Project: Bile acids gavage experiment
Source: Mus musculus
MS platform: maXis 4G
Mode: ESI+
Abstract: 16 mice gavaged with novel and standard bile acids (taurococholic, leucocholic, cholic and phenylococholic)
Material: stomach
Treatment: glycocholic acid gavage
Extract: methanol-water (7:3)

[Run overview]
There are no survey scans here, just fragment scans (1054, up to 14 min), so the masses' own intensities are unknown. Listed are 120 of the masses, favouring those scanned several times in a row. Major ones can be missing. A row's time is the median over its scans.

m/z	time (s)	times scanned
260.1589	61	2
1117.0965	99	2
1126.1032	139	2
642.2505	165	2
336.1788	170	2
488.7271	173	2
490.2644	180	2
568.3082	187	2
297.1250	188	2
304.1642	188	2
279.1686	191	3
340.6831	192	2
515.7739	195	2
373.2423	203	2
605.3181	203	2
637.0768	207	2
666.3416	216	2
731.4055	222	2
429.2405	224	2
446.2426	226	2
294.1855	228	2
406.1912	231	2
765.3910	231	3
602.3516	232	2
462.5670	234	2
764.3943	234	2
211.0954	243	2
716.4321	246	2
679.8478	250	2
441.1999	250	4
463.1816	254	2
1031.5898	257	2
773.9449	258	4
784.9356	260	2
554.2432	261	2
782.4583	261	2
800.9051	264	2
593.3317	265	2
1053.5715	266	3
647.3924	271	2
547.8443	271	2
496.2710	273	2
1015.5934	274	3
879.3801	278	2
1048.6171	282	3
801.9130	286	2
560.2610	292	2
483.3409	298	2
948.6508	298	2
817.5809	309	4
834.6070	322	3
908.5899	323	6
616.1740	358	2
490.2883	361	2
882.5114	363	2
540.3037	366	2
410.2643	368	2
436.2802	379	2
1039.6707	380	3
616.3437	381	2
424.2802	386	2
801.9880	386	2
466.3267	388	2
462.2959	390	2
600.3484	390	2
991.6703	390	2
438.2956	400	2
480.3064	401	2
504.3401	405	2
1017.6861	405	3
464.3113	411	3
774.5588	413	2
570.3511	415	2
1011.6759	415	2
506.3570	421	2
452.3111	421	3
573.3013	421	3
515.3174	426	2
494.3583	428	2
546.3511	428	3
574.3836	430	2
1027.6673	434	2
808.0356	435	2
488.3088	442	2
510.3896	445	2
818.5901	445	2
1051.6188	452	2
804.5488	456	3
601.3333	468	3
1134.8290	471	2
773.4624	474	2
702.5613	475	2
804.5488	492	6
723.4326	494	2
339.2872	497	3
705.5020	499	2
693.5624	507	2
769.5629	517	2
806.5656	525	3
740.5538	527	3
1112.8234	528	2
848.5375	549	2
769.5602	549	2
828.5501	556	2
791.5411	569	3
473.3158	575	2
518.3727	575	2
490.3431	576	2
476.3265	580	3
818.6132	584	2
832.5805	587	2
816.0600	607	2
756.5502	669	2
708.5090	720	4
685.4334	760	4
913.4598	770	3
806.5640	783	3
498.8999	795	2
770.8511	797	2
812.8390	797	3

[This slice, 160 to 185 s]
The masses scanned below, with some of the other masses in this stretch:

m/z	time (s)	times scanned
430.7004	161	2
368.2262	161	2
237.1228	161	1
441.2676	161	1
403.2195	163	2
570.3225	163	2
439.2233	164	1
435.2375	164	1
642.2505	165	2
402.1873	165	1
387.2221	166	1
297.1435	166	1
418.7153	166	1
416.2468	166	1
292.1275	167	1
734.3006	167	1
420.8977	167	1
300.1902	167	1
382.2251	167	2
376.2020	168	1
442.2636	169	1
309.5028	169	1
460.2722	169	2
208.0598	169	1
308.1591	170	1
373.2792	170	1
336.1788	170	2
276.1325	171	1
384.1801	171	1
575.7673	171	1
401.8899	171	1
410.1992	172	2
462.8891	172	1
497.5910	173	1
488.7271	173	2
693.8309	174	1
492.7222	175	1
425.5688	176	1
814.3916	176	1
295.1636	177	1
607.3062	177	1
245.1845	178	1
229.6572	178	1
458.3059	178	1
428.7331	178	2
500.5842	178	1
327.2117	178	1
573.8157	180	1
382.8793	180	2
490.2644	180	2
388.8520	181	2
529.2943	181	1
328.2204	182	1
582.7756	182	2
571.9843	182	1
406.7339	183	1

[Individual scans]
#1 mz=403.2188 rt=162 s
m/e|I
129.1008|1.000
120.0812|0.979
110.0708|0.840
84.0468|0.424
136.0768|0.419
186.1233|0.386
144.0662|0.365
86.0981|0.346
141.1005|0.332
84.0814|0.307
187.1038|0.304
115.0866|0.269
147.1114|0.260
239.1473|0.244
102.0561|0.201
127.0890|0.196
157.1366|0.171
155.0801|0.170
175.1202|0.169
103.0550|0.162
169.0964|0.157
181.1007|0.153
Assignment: Small ions: 144.0662 C6H10NO3+, 120.0812 C8H10N+, 115.0866 C5H11N2O+, 110.0708 C5H8N3+, 103.0550 C8H7+, 84.0814 C5H10N+. Possible markers: 120.0812 (phenylalanine immonium), 110.0708 (histidine immonium), 84.0814 (lysine or pipecolate immonium).

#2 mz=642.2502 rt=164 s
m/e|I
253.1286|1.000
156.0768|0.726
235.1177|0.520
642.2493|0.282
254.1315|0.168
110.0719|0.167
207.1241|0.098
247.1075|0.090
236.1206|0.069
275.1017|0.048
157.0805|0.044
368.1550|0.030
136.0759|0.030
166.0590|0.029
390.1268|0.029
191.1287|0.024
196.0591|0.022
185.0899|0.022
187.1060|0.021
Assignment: C29H36N7O10+; most likely C29H35N7O10 as [M+H]+. No structure assigned. Likely class: Polypeptides.
Assigned peaks:
110.0719 = C5H8N3+
156.0768 = C6H10N3O2+
207.1241 = C10H15N4O+
247.1075 = C13H15N2O3+
642.2493 = C29H36N7O10+ (precursor)
Structure candidates for C29H35N7O10 [M+H]+, most likely first:
O=C(O)CC(NC(=O)C(Cc1ccc(O)cc1)NC(=O)C1CCC(=O)N1)C(=O)N1CCCC1C(=O)NC(Cc1cnc[nH]1)C(=O)O (in silico): 22%
not listed: 78%

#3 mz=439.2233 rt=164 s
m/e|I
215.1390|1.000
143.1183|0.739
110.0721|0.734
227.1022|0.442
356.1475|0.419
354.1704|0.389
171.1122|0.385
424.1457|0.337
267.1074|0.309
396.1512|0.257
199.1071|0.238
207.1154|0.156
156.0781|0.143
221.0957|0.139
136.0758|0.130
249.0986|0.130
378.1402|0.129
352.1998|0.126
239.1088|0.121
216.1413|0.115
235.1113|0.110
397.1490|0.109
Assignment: Small ions: 143.1183 C7H15N2O+.

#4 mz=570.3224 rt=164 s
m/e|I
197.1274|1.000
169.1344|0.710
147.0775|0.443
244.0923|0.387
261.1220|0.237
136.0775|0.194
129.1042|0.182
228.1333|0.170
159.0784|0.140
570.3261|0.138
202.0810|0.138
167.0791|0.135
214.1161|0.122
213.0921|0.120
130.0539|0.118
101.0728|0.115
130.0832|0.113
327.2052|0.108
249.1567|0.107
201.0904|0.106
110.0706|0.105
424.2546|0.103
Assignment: C25H44N7O8+; most likely C25H43N7O8 as [M+H]+. No structure assigned. Likely class: Polypeptides. This scan alone may not settle the call.
Assigned peaks:
110.0706 = C5H8N3+
147.0775 = C5H11N2O3+
159.0784 = C9H9N3+•
169.1344 = C9H17N2O+
201.0904 = C13H13O2+
213.0921 = C14H13O2+
214.1161 = C7H14N6O2+•
244.0923 = C9H14N3O5+
249.1567 = C9H21N4O4+
424.2546 = C20H34N5O5+
570.3261 = C25H44N7O8+ (precursor)

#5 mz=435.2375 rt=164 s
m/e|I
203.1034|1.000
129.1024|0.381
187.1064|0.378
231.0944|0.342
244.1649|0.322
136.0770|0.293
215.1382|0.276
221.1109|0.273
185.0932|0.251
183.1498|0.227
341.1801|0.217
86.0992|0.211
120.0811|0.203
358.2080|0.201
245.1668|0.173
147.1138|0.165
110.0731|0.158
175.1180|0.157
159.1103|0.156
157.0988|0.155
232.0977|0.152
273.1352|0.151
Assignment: Small ions: 129.1024 C6H13N2O+, 120.0811 C8H10N+. Possible markers: 120.0811 (phenylalanine immonium).

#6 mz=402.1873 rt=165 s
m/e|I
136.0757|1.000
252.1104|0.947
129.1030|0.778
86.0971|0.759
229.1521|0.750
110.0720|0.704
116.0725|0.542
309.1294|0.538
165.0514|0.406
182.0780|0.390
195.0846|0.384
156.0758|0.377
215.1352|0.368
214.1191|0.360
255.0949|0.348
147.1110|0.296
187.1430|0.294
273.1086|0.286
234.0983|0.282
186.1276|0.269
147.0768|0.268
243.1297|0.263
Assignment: Small ions: 129.1030 C6H13N2O+, 86.0971 C5H12N+. Possible markers: 86.0971 (leucine or isoleucine immonium).

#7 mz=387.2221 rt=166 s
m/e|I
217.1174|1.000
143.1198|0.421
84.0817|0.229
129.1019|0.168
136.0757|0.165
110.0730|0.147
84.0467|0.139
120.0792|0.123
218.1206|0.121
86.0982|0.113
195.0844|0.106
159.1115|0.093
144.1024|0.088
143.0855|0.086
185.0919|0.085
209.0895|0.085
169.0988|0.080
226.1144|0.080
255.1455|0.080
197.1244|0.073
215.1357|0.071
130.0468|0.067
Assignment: Best ion formula, uncertain: C17H31N4O6+.
Assigned peaks:
84.0817 = C5H10N+
129.1019 = C6H13N2O+
136.0757 = C8H10NO+
143.0855 = C11H11+
144.1024 = C7H14NO2+
185.0919 = C8H13N2O3+
197.1244 = C5H17N4O4+
217.1174 = C9H17N2O4+
255.1455 = C11H19N4O3+

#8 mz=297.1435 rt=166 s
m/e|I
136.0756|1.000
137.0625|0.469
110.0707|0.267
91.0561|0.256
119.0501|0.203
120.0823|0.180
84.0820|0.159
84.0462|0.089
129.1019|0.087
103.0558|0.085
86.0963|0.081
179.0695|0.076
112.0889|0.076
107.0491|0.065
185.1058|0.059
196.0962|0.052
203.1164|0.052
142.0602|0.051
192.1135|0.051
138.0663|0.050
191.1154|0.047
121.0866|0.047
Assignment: Best ion formula, uncertain: C14H21N2O5+.

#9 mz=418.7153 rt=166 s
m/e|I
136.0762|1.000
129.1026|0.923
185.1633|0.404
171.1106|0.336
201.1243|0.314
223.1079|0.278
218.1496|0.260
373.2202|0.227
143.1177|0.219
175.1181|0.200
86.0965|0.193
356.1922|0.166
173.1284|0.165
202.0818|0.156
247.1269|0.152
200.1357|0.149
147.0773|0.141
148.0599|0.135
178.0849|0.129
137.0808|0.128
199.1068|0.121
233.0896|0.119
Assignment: Small ions: 136.0762 C8H10NO+, 129.1026 C6H13N2O+, 86.0965 C5H12N+. Possible markers: 136.0762 (tyrosine immonium), 86.0965 (leucine or isoleucine immonium).

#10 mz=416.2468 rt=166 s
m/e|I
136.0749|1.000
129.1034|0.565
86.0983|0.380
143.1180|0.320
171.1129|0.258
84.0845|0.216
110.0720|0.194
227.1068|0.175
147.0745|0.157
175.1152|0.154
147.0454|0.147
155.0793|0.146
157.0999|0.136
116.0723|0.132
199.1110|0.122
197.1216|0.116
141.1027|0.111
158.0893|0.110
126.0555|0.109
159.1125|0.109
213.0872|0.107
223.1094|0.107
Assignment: Small ions: 141.1027 C7H13N2O+, 126.0555 C6H8NO2+.

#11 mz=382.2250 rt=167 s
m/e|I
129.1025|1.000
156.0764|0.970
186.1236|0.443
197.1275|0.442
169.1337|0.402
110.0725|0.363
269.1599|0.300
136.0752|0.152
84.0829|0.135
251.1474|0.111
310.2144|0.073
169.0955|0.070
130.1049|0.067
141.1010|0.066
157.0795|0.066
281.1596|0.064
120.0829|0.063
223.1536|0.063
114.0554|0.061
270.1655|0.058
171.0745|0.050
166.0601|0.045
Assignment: Small ions: 156.0764 C6H10N3O2+, 129.1025 C6H13N2O+, 114.0554 C5H8NO2+.

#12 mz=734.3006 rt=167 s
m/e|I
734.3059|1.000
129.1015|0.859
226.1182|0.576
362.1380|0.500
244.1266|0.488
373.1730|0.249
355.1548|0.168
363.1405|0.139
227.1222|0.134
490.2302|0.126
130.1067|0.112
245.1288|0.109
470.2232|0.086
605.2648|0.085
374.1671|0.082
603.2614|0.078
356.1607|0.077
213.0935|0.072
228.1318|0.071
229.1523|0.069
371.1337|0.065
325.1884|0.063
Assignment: C29H48N7O13S+; most likely C29H47N7O13S as [M+H]+. No structure assigned.
Assigned peaks:
129.1015 = C6H13N2O+
226.1182 = C10H16N3O3+
244.1266 = C5H18N5O6+
734.3059 = C29H48N7O13S+ (precursor)

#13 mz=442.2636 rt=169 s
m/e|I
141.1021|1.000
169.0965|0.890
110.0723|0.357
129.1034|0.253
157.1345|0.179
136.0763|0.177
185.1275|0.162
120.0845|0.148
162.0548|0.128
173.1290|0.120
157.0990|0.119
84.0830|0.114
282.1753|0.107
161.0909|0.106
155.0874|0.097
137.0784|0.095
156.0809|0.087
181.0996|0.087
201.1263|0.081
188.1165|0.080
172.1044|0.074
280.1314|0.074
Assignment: Composition C20H36N5O6+; not identified further. Another ion of the same compound would help confirm this.
Assigned peaks:
136.0763 = C8H10NO+
141.1021 = C7H13N2O+
156.0809 = C11H10N+
157.1345 = C8H17N2O+
162.0548 = C9H8NO2+
169.0965 = C8H13N2O2+
173.1290 = C8H17N2O2+

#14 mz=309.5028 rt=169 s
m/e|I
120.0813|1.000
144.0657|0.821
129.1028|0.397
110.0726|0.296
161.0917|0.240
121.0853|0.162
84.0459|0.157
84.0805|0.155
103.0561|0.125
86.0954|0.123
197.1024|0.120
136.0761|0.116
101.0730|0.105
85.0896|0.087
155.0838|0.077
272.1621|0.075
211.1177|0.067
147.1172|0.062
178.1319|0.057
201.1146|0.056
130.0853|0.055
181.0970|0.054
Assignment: Small ions: 84.0805 C5H10N+. Possible markers: 84.0805 (lysine or pipecolate immonium).

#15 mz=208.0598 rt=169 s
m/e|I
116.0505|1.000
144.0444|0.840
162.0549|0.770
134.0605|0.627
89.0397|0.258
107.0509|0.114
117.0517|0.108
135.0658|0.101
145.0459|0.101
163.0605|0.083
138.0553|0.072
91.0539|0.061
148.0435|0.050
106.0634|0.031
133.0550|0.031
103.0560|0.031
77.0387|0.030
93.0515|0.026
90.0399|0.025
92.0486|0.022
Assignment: C10H10NO4+; most likely C10H9NO4 as [M+H]+. No structure assigned. Likely class: Indoles and derivatives.
Assigned peaks:
91.0539 = C7H7+
116.0505 = C8H6N+ loss of C2H4O4
134.0605 = C8H8NO+ loss of C2H2O3
138.0553 = C7H8NO2+ loss of C3H2O2
144.0444 = C9H6NO+ loss of CH2O2 + H2O
162.0549 = C9H8NO2+ loss of CH2O2
Structure candidates for C10H9NO4 [M+H]+, most likely first:
2-(7-hydroxy-2-oxo-1,3-dihydroindol-3-yl)acetic acid, O=C(O)CC1C(=O)Nc2c(O)cccc21: 14%
2-(6-hydroxy-2-oxo-1,3-dihydroindol-3-yl)acetic acid, O=C(O)CC1C(=O)Nc2cc(O)ccc21: 5%
2-(5-hydroxy-2-oxo-1,3-dihydroindol-3-yl)acetic acid, O=C(O)CC1C(=O)Nc2ccc(O)cc21 (in silico): 3%
not listed: 78%

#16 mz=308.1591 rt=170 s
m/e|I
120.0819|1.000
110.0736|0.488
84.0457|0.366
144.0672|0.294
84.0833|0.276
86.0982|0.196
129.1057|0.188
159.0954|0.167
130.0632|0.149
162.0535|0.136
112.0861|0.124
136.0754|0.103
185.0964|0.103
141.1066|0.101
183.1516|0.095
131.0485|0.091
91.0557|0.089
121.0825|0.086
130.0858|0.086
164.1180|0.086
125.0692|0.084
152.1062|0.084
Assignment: Best ion formula, uncertain: C15H22N3O4+.

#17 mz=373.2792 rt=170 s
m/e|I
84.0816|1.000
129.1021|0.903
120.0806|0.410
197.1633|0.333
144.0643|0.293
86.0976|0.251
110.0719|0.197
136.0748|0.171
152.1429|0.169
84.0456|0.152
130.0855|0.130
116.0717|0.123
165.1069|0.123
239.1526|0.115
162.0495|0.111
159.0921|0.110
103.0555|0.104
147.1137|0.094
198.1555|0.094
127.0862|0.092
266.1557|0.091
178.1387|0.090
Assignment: Composition C18H37N4O4+; not identified further.
Assigned peaks:
84.0816 = C5H10N+
110.0719 = C5H8N3+
116.0717 = C5H10NO2+
120.0806 = C8H10N+
127.0862 = C6H11N2O+
129.1021 = C6H13N2O+
130.0855 = C6H12NO2+
136.0748 = C6H8N4+•
147.1137 = C6H15N2O2+
152.1429 = C10H18N+
159.0921 = C10H11N2+
239.1526 = C13H21NO3+•
Structure candidates for C18H36N4O4 [M+H]+, most likely first:
Lys-Ile-Ile, CCC(C)C(NC(=O)C(NC(=O)C(N)CCCCN)C(C)CC)C(=O)O: 16%
Lys-Leu-Leu, CC(C)CC(NC(=O)C(CC(C)C)NC(=O)C(N)CCCCN)C(=O)O: 12%
Ile-Lys-Ile, CCC(C)C(N)C(=O)NC(CCCCN)C(=O)NC(C(=O)O)C(C)CC: 12%
Lys-Ile-Leu, CCC(C)C(NC(=O)C(N)CCCCN)C(=O)NC(CC(C)C)C(=O)O: 8%
Leu-Lys-Ile, CCC(C)C(NC(=O)C(CCCCN)NC(=O)C(N)CC(C)C)C(=O)O: 3%
not listed: 49%

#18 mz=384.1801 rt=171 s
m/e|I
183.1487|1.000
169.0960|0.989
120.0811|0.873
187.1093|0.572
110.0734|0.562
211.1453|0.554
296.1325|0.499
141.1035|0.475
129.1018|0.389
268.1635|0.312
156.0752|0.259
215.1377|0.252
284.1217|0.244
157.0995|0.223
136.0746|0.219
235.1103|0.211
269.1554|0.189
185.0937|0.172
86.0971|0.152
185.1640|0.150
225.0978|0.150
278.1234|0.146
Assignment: Small ions: 120.0811 C8H10N+, 86.0971 C5H12N+. Possible markers: 120.0811 (phenylalanine immonium), 86.0971 (leucine or isoleucine immonium).

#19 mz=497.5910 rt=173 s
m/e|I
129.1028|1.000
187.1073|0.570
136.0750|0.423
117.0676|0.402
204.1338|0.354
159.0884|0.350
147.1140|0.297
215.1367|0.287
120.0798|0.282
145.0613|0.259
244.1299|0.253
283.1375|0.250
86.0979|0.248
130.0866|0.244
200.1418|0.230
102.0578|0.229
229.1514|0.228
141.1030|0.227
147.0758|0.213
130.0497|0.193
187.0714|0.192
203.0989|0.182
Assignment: Small ions: 147.0758 C5H11N2O3+, 141.1030 C7H13N2O+, 130.0866 C6H12NO2+, 130.0497 C5H8NO3+, 129.1028 C6H13N2O+.

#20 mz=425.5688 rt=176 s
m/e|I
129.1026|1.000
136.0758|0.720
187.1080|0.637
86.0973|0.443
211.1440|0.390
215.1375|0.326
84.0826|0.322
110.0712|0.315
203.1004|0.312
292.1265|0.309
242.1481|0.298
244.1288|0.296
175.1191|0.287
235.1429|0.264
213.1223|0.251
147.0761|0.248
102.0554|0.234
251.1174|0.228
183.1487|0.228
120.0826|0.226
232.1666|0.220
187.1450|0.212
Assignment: Small ions: 147.0761 C5H11N2O3+, 129.1026 C6H13N2O+, 110.0712 C5H8N3+, 102.0554 C4H8NO2+, 86.0973 C5H12N+. Possible markers: 110.0712 (histidine immonium), 86.0973 (leucine or isoleucine immonium).

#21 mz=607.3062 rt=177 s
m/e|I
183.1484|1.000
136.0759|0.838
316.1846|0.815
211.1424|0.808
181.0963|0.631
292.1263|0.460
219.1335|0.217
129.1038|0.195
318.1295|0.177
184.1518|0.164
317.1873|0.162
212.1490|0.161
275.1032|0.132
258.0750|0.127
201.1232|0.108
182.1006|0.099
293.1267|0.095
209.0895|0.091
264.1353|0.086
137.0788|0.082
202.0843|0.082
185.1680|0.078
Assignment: C28H43N6O9+; most likely C28H42N6O9 as [M+H]+. No structure assigned. Likely class: Polypeptides.
Assigned peaks:
136.0759 = C8H10NO+
183.1484 = C10H19N2O+
201.1232 = C9H17N2O3+
211.1424 = C9H17N5O+•
219.1335 = C9H19N2O4+
264.1353 = C13H18N3O3+
292.1263 = C9H18N5O6+
316.1846 = C9H26N5O7+
Structure candidates for C28H42N6O9 [M+H]+, most likely first:
CC(C)CC(NC(=O)C1CCCN1C(=O)C(CCC(N)=O)NC(=O)C(N)Cc1ccc(O)cc1)C(=O)NC(CO)C(=O)O (in silico): 8%
CCC(C)C(NC(=O)C1CCCN1C(=O)C(CCC(N)=O)NC(=O)C(N)Cc1ccc(O)cc1)C(=O)NC(CO)C(=O)O (in silico): 5%
not listed: 87%

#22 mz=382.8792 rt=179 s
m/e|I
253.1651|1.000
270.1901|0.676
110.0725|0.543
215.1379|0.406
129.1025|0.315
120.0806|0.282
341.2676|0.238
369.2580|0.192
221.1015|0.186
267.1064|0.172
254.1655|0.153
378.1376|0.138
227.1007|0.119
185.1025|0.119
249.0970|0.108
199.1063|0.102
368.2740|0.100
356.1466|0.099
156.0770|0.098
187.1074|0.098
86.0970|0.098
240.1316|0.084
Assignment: Small ions: 129.1025 C6H13N2O+, 120.0806 C8H10N+, 86.0970 C5H12N+. Possible markers: 120.0806 (phenylalanine immonium).

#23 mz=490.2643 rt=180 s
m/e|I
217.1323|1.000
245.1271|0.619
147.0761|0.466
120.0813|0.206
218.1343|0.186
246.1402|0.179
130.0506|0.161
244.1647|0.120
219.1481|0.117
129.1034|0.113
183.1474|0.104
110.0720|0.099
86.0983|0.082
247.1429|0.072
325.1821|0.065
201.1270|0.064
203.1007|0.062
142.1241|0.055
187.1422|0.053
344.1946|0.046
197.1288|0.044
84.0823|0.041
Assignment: C24H36N5O6+; most likely C24H35N5O6 as [M+H]+. No structure assigned. Likely class: Polypeptides.
Assigned peaks:
110.0720 = C5H8N3+
120.0813 = C8H10N+
130.0506 = C5H8NO3+
147.0761 = C5H11N2O3+
197.1288 = C10H17N2O2+
201.1270 = C14H17O+
244.1647 = C11H22N3O3+
246.1402 = C19H18+•
Structure candidates for C24H35N5O6 [M+H]+, most likely first:
CC(C)C(NC(=O)C(Cc1ccccc1)NC(=O)C1CCCN1)C(=O)NC(CCC(N)=O)C(=O)O (in silico): 21%
not listed: 79%

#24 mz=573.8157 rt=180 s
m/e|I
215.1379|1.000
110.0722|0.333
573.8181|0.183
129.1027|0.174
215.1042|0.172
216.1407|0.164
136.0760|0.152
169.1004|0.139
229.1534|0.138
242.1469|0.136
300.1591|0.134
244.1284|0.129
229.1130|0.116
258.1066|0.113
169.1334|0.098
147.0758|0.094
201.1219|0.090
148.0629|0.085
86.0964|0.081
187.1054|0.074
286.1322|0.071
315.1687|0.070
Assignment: Small ions: 169.1004 C13H13+, 147.0758 C5H11N2O3+, 136.0760 C8H10NO+, 129.1027 C6H13N2O+, 86.0964 C5H12N+. Possible markers: 136.0760 (tyrosine immonium).

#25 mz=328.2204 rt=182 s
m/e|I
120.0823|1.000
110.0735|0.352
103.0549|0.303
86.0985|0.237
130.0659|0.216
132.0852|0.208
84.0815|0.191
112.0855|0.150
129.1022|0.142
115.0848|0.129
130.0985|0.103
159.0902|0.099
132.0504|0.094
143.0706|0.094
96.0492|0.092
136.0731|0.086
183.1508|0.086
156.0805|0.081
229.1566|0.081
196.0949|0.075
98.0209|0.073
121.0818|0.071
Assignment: Best ion formula, uncertain: C16H30N3O4+. This scan alone may not settle the call.

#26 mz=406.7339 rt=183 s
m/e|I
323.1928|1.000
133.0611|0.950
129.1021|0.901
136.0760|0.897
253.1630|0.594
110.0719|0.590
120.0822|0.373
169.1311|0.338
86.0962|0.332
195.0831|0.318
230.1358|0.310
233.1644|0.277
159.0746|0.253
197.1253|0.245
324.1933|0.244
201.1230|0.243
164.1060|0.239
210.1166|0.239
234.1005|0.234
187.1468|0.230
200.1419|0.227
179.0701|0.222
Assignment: Small ions: 136.0760 C8H10NO+, 86.0962 C5H12N+. Possible markers: 136.0760 (tyrosine immonium), 86.0962 (leucine or isoleucine immonium).

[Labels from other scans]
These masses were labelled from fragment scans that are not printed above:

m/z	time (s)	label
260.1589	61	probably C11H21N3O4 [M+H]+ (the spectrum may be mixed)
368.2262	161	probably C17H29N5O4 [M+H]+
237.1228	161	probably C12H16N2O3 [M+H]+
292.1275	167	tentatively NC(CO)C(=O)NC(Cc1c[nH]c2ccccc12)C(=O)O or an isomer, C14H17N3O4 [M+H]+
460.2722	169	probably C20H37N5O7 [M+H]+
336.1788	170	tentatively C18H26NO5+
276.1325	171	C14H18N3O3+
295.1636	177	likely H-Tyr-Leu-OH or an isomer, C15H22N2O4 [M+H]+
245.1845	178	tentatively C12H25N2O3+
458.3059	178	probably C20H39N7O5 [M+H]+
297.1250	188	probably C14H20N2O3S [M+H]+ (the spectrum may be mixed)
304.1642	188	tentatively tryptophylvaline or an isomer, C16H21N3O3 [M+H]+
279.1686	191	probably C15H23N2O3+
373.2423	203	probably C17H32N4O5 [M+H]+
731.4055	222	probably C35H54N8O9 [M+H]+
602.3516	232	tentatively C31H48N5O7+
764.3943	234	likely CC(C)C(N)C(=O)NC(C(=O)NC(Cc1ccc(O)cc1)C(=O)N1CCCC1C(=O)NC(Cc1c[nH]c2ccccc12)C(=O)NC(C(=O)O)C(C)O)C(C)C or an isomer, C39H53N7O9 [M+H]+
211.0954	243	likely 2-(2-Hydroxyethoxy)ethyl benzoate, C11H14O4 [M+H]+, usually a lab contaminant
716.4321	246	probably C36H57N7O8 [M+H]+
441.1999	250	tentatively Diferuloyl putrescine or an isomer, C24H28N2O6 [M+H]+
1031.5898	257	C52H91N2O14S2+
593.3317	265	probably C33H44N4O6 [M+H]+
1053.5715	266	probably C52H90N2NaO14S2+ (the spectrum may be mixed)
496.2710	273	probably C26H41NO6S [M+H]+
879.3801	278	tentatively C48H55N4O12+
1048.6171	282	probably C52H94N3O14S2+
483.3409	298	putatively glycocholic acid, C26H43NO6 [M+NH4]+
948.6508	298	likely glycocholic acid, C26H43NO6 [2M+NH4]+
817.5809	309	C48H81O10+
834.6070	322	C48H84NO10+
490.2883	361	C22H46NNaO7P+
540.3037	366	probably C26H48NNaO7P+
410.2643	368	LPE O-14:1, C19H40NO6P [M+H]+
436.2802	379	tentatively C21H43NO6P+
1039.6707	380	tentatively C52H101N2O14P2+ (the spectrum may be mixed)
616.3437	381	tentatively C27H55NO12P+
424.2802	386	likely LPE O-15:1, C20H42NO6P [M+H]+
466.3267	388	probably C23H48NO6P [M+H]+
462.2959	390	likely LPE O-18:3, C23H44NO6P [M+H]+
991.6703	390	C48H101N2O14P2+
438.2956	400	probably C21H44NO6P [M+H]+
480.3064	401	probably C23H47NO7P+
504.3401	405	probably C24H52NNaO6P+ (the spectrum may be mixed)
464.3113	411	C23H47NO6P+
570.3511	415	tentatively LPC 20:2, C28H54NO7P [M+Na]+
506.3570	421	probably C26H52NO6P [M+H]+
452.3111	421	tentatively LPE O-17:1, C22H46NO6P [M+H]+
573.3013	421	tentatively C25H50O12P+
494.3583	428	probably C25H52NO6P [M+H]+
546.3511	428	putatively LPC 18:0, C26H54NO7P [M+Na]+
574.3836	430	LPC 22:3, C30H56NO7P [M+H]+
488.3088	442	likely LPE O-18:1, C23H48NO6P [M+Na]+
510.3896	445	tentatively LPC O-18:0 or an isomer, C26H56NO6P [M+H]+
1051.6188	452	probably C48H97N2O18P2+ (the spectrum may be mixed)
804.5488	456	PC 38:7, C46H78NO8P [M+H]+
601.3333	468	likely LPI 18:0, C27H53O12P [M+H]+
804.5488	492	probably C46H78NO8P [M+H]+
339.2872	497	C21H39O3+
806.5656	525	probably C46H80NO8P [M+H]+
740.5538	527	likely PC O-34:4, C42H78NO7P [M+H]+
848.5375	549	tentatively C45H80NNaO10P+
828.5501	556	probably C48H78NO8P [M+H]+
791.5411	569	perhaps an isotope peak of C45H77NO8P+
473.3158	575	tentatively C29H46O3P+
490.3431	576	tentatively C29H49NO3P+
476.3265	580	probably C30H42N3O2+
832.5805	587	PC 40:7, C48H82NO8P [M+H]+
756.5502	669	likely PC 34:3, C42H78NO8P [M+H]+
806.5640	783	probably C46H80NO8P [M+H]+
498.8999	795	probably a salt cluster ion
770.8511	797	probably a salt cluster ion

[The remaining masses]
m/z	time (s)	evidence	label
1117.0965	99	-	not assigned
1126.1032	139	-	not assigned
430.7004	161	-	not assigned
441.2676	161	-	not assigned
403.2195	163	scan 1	not assigned
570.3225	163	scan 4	probably C25H43N7O8 [M+H]+
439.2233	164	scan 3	not assigned
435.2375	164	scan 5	not assigned
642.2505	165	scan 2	probably C29H35N7O10 [M+H]+
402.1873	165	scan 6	not assigned
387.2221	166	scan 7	tentatively C17H31N4O6+
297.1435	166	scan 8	tentatively C14H21N2O5+
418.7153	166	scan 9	not assigned
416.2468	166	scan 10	not assigned
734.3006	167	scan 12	probably C29H47N7O13S [M+H]+
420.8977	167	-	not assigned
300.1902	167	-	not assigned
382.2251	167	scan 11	not assigned
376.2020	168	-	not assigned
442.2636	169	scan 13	probably C20H36N5O6+
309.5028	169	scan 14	not assigned
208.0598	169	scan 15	probably C10H9NO4 [M+H]+
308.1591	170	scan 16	tentatively C15H22N3O4+
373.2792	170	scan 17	C18H37N4O4+
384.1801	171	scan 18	not assigned
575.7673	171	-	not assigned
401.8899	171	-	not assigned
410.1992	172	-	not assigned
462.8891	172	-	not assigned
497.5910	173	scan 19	not assigned
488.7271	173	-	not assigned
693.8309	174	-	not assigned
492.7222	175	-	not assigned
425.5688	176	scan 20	not assigned
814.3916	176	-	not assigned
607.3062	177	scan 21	probably C28H42N6O9 [M+H]+
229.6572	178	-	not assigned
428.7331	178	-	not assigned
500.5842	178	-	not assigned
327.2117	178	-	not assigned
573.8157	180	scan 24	not assigned
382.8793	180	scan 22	not assigned
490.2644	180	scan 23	probably C24H35N5O6 [M+H]+
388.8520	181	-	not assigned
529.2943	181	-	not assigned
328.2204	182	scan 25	tentatively C16H30N3O4+
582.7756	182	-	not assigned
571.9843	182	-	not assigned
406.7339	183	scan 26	not assigned
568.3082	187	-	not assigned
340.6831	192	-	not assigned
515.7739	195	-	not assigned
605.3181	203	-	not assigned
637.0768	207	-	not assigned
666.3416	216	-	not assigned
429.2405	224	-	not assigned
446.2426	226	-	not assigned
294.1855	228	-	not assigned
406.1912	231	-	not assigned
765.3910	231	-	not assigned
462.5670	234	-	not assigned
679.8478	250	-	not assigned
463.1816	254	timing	probably [M+Na]+ of the molecule that gives 441.1999 (tentatively Diferuloyl putrescine or an isomer)
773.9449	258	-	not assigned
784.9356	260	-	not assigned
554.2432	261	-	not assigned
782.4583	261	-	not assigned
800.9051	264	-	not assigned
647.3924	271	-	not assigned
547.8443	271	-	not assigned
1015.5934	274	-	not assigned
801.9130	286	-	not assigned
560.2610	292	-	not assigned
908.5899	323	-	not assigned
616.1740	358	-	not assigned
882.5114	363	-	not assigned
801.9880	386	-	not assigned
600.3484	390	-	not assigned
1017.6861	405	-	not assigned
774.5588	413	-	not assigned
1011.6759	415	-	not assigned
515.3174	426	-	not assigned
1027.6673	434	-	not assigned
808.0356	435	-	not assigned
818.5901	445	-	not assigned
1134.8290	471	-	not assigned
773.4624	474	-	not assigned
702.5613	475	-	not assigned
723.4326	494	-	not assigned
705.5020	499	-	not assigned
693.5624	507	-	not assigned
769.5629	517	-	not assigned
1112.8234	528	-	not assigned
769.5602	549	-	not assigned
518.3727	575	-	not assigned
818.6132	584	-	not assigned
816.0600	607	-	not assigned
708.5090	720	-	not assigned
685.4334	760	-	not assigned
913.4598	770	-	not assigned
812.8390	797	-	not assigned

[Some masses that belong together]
- At 250 s, 2 masses probably come from one molecule, tentatively Diferuloyl putrescine or an isomer (C24H28N2O6): 441.1999 [M+H]+ and 463.1816 [M+Na]+.